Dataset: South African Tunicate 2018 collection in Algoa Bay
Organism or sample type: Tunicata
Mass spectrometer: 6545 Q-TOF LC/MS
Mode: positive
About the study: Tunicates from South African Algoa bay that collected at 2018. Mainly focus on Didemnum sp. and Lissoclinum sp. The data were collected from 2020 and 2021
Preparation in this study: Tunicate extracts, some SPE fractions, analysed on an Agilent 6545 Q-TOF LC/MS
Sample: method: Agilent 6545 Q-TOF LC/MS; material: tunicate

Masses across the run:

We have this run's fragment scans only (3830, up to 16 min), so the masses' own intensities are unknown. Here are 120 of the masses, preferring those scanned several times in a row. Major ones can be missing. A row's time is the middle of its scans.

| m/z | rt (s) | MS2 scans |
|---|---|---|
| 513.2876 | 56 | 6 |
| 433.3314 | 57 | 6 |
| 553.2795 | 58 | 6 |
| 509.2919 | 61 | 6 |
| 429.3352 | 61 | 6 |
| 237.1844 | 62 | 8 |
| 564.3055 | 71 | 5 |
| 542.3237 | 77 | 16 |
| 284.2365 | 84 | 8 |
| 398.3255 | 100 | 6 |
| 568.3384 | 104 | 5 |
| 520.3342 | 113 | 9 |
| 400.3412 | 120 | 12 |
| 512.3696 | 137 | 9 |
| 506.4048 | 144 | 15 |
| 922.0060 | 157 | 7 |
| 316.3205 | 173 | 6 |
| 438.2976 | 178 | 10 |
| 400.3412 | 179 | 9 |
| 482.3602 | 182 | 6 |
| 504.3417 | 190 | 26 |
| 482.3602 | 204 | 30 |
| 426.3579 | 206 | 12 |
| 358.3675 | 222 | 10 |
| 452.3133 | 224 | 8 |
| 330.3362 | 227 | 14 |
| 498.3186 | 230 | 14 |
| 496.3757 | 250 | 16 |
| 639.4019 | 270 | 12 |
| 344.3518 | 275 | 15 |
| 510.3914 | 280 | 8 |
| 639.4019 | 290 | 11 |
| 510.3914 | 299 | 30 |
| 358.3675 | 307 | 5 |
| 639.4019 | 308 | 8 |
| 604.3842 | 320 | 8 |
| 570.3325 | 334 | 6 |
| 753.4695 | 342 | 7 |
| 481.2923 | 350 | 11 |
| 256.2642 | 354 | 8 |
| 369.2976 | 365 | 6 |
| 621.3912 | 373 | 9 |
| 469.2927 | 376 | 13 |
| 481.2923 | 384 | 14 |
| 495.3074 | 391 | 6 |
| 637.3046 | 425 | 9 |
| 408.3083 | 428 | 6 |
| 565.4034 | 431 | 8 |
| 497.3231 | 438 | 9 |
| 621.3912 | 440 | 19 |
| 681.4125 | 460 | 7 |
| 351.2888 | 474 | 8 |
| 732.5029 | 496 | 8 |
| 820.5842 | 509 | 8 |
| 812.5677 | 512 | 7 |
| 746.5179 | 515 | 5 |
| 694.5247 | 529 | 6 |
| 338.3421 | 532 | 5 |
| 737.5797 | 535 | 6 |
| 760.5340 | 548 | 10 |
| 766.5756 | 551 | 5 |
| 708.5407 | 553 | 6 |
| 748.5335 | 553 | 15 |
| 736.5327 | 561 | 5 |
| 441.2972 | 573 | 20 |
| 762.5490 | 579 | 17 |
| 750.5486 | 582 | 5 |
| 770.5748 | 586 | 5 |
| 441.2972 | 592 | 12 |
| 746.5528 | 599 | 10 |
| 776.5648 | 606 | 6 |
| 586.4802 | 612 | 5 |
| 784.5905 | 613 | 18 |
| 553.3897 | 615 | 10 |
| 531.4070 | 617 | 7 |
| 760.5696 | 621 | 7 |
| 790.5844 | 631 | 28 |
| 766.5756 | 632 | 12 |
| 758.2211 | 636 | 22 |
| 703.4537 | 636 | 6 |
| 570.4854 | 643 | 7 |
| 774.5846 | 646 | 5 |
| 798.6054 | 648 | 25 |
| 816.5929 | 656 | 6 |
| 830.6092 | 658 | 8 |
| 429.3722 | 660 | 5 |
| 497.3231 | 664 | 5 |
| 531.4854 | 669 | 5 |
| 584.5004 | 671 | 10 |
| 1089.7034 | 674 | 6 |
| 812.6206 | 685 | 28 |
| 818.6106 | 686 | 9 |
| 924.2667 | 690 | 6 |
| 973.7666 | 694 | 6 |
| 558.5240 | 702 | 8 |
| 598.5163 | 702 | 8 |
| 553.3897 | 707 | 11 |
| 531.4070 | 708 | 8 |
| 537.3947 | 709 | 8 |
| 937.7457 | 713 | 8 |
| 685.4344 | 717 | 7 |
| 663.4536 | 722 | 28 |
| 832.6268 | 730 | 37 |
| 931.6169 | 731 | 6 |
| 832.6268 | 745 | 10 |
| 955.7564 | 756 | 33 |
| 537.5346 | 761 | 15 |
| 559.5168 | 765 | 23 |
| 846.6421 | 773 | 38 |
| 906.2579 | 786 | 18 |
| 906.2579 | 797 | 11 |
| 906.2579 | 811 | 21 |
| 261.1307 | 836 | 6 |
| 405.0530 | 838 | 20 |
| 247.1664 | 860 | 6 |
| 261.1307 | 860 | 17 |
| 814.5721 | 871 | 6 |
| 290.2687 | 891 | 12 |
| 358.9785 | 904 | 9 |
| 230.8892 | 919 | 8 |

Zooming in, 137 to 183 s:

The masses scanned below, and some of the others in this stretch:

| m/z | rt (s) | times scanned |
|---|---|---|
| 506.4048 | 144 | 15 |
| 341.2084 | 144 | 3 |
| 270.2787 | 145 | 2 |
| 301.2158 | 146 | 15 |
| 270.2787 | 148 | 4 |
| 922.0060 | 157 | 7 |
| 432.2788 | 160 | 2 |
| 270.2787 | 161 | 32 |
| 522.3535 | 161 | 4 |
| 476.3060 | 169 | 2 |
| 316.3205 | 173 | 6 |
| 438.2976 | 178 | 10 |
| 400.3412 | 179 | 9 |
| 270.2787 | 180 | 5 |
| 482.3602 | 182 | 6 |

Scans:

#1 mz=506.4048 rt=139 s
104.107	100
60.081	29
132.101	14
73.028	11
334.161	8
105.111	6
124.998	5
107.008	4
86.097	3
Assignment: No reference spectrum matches. Formula candidates: C27H56NO7+ 0.78. Low-mass fragments fit 104.107 C5H14NO+, 73.028 C3H5O2+, 60.081 C3H10N+.

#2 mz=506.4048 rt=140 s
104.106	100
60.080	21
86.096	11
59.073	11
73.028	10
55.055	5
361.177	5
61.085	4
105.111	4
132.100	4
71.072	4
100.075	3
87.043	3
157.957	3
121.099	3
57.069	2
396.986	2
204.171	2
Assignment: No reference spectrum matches. Formula candidates: C27H56NO7+ 0.55. Low-mass fragments fit 104.106 C5H14NO+, 86.096 C5H12N+, 73.028 C3H5O2+, 60.080 C3H10N+.

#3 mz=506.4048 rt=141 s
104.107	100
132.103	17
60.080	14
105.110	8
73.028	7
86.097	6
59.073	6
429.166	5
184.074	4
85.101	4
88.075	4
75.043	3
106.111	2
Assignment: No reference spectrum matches. Formula candidates: C27H56NO7+ 0.69. Low-mass fragments fit 104.107 C5H14NO+, 86.097 C5H12N+, 73.028 C3H5O2+, 60.080 C3H10N+.

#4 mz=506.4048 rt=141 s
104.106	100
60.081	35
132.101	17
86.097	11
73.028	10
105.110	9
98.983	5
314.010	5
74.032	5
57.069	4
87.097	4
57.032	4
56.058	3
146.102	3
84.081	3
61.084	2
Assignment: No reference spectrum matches. Formula candidates: C27H56NO7+ 0.68. Assuming C27H56NO7+: fragments: 73.028 C3H5O2+, 57.069 C4H9+.

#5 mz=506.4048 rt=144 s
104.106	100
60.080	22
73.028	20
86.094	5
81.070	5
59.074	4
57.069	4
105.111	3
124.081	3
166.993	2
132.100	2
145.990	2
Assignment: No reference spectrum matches. Formula candidates: C27H56NO7+ 0.74. Assuming C27H56NO7+: fragment formulas: 81.070 C6H9+, 73.028 C3H5O2+.

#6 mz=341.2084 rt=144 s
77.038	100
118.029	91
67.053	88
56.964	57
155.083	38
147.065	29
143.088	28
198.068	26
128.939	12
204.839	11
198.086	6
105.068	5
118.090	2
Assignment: Ion formula probably C20H30NaO3+. A better scan would help confirm this. Some main peaks are unassigned, so the spectrum may be mixed.

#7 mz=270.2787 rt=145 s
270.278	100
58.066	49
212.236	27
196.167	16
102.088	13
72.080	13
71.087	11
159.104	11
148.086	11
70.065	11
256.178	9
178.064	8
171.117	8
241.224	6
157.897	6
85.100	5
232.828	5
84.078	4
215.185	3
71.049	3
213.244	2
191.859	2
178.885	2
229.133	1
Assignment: Ion formula probably C17H36NO+.
Peak assignments:
58.066 C3H8N+
70.065 C4H8N+
71.049 C4H7O+
72.080 C4H10N+
85.100 C6H13+
212.236 C14H30N+ (loss of C3H6O)
270.278 C17H36NO+ (precursor)

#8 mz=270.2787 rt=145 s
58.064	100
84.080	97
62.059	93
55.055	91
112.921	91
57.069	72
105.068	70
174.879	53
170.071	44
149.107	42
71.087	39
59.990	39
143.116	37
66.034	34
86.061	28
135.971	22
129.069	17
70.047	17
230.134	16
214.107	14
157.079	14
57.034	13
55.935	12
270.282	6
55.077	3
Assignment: Ion formula probably C17H36NO+.

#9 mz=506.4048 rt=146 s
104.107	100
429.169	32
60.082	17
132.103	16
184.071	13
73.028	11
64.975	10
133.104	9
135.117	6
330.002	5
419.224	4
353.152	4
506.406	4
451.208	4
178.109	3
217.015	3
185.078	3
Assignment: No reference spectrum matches. No formula scored well. Low-mass fragments fit 135.117 C10H15+, 104.107 C5H14NO+, 73.028 C3H5O2+.

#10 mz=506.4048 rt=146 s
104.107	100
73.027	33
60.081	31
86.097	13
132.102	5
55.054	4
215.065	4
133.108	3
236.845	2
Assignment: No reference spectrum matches. No formula scored well. Low-mass fragments fit 104.107 C5H14NO+, 86.097 C5H12N+, 60.081 C3H10N+.

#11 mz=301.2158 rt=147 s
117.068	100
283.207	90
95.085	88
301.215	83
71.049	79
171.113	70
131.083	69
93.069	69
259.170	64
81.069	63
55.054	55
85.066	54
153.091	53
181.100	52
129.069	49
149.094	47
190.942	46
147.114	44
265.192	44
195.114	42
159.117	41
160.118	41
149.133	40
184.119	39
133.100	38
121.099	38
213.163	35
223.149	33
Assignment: The ion is C20H29O2+.

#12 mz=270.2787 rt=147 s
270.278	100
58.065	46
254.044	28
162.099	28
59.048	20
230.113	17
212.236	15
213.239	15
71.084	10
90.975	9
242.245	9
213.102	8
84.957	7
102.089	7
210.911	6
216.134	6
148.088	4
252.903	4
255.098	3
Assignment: Ion formula probably C17H36NO+. A better scan would help confirm this.

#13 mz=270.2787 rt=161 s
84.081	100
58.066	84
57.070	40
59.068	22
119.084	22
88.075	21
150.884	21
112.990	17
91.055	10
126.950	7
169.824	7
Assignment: The ion is C17H36NO+.
Peak assignments:
57.070 C4H9+
58.066 C3H8N+
84.081 C5H10N+
88.075 C4H10NO+

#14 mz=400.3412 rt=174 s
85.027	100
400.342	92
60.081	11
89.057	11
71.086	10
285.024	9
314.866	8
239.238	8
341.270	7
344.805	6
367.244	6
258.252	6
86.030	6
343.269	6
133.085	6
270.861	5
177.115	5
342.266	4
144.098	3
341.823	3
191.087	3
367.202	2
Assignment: acylcarnitine; CAR 16:0; C23H45NO4; [M+H]+.
Peak assignments:
60.081 C3H10N+
71.086 C5H11+
85.027 C4H5O2+
239.238 C16H31O+
341.270 C20H37O4+ (loss of C3H9N)
400.342 C23H46NO4+ (precursor)

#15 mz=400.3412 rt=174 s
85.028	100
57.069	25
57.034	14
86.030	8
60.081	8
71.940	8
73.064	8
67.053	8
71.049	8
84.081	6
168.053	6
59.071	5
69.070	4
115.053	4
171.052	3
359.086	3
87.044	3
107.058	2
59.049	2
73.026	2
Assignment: The ion is C23H46NO4+.
Peak assignments:
57.034 C3H5O+
57.069 C4H9+
60.081 C3H10N+
71.049 C4H7O+
73.064 C4H9O+
84.081 C5H10N+
85.028 C4H5O2+

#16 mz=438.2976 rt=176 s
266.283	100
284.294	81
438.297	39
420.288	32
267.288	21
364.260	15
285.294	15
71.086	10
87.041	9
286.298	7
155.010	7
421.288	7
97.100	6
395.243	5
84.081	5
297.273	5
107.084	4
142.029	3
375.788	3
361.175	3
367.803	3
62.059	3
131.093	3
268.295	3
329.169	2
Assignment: Comes out with scan 14, and together they fit one molecule, C23H45NO4, as [M+H]+ there and [M+K]+ here. From this scan alone: C21H44NO6P, [M+H]+: LPE O-16:1 or an isomer (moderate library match).
Peak assignments:
84.081 C5H10N+
155.010 C3H8O5P+
266.283 C18H36N+
284.294 C18H38NO+
364.260 C18H39NO4P+ (loss of C3H6O2)
420.288 C21H43NO5P+ (loss of H2O)
438.297 C21H45NO6P+ (precursor)

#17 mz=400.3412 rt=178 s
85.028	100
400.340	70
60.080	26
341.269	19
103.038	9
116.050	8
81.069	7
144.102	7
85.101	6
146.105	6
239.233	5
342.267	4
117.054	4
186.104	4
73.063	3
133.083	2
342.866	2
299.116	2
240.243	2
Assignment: Fragments are those of a acylcarnitine. Mass fits CAR 16:0, C23H45NO4, as [M+H]+.
Peak assignments:
60.080 C3H10N+
81.069 C6H9+
85.028 C4H5O2+
85.101 C6H13+
116.050 C8H6N+
144.102 C7H14NO2+
341.269 C20H37O4+ (loss of C3H9N)
400.340 C23H46NO4+ (precursor)

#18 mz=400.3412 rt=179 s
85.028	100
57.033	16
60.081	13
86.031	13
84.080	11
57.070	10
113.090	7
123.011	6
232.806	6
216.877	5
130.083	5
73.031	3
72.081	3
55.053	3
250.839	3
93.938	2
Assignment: The ion is C23H46NO4+.
Peak assignments:
57.033 C3H5O+
57.070 C4H9+
60.081 C3H10N+
84.080 C5H10N+
85.028 C4H5O2+

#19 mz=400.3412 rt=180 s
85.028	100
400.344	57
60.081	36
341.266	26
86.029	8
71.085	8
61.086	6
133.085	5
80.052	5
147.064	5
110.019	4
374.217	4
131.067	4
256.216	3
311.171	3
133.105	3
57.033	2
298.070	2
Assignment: Fragments are those of a acylcarnitine. Mass fits CAR 16:0, C23H45NO4, as [M+H]+.
Peak assignments:
60.081 C3H10N+
71.085 C5H11+
85.028 C4H5O2+
147.064 C6H11O4+
400.344 C23H46NO4+ (precursor)

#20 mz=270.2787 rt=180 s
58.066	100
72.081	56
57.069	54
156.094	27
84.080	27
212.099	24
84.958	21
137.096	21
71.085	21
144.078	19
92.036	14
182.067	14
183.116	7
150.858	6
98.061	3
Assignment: The ion is C17H36NO+.
Peak assignments:
57.069 C4H9+
58.066 C3H8N+
71.085 C5H11+
72.081 C4H10N+
84.080 C5H10N+

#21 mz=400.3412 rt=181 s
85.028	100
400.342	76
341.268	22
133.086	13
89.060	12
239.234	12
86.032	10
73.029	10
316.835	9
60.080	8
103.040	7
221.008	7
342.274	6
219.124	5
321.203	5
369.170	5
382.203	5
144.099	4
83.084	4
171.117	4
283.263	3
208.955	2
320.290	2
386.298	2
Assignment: Level 3: CAR 16:0 | C23H45NO4 | [M+H]+.
Peak assignments:
60.080 C3H10N+
73.029 C3H5O2+
85.028 C4H5O2+
103.040 C4H7O3+
341.268 C20H37O4+ (loss of C3H9N)
400.342 C23H46NO4+ (precursor)

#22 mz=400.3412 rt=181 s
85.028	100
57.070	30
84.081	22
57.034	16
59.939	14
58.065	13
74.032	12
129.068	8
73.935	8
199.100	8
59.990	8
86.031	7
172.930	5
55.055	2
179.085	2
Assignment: C23H45NO4, [M+H]+: CAR 16:0 or an isomer (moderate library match).
Peak assignments:
55.055 C4H7+
57.034 C3H5O+
57.070 C4H9+
58.065 C3H8N+
84.081 C5H10N+
85.028 C4H5O2+

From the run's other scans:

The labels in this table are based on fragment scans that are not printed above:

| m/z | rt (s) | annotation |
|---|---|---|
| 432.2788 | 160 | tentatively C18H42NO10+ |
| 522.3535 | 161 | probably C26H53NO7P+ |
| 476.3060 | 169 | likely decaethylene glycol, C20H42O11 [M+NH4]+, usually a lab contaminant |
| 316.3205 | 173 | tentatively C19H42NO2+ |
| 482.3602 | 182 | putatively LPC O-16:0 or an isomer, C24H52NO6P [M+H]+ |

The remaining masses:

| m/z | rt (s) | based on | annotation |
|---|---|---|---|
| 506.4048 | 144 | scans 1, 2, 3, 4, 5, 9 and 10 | unknown |
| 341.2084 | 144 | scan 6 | tentatively C20H30NaO3+ (the spectrum may be mixed) |
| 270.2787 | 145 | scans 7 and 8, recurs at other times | tentatively C17H36NO+ (perhaps background, or a peak's tail) |
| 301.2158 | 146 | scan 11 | probably C20H29O2+ |
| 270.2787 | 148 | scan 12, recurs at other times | tentatively C17H36NO+ (perhaps background, or a peak's tail) |
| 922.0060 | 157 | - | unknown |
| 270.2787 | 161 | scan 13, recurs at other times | C17H36NO+ (perhaps background, or a peak's tail) |
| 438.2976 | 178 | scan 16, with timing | tentatively LPE O-16:1 or an isomer, C21H44NO6P [M+H]+, though it may just be [M+K]+ of the molecule that gives 400.3412 (CAR 16:0) |
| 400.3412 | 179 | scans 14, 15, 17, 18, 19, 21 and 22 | CAR 16:0, C23H45NO4 [M+H]+ |
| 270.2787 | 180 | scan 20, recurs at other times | C17H36NO+ (perhaps background, or a peak's tail) |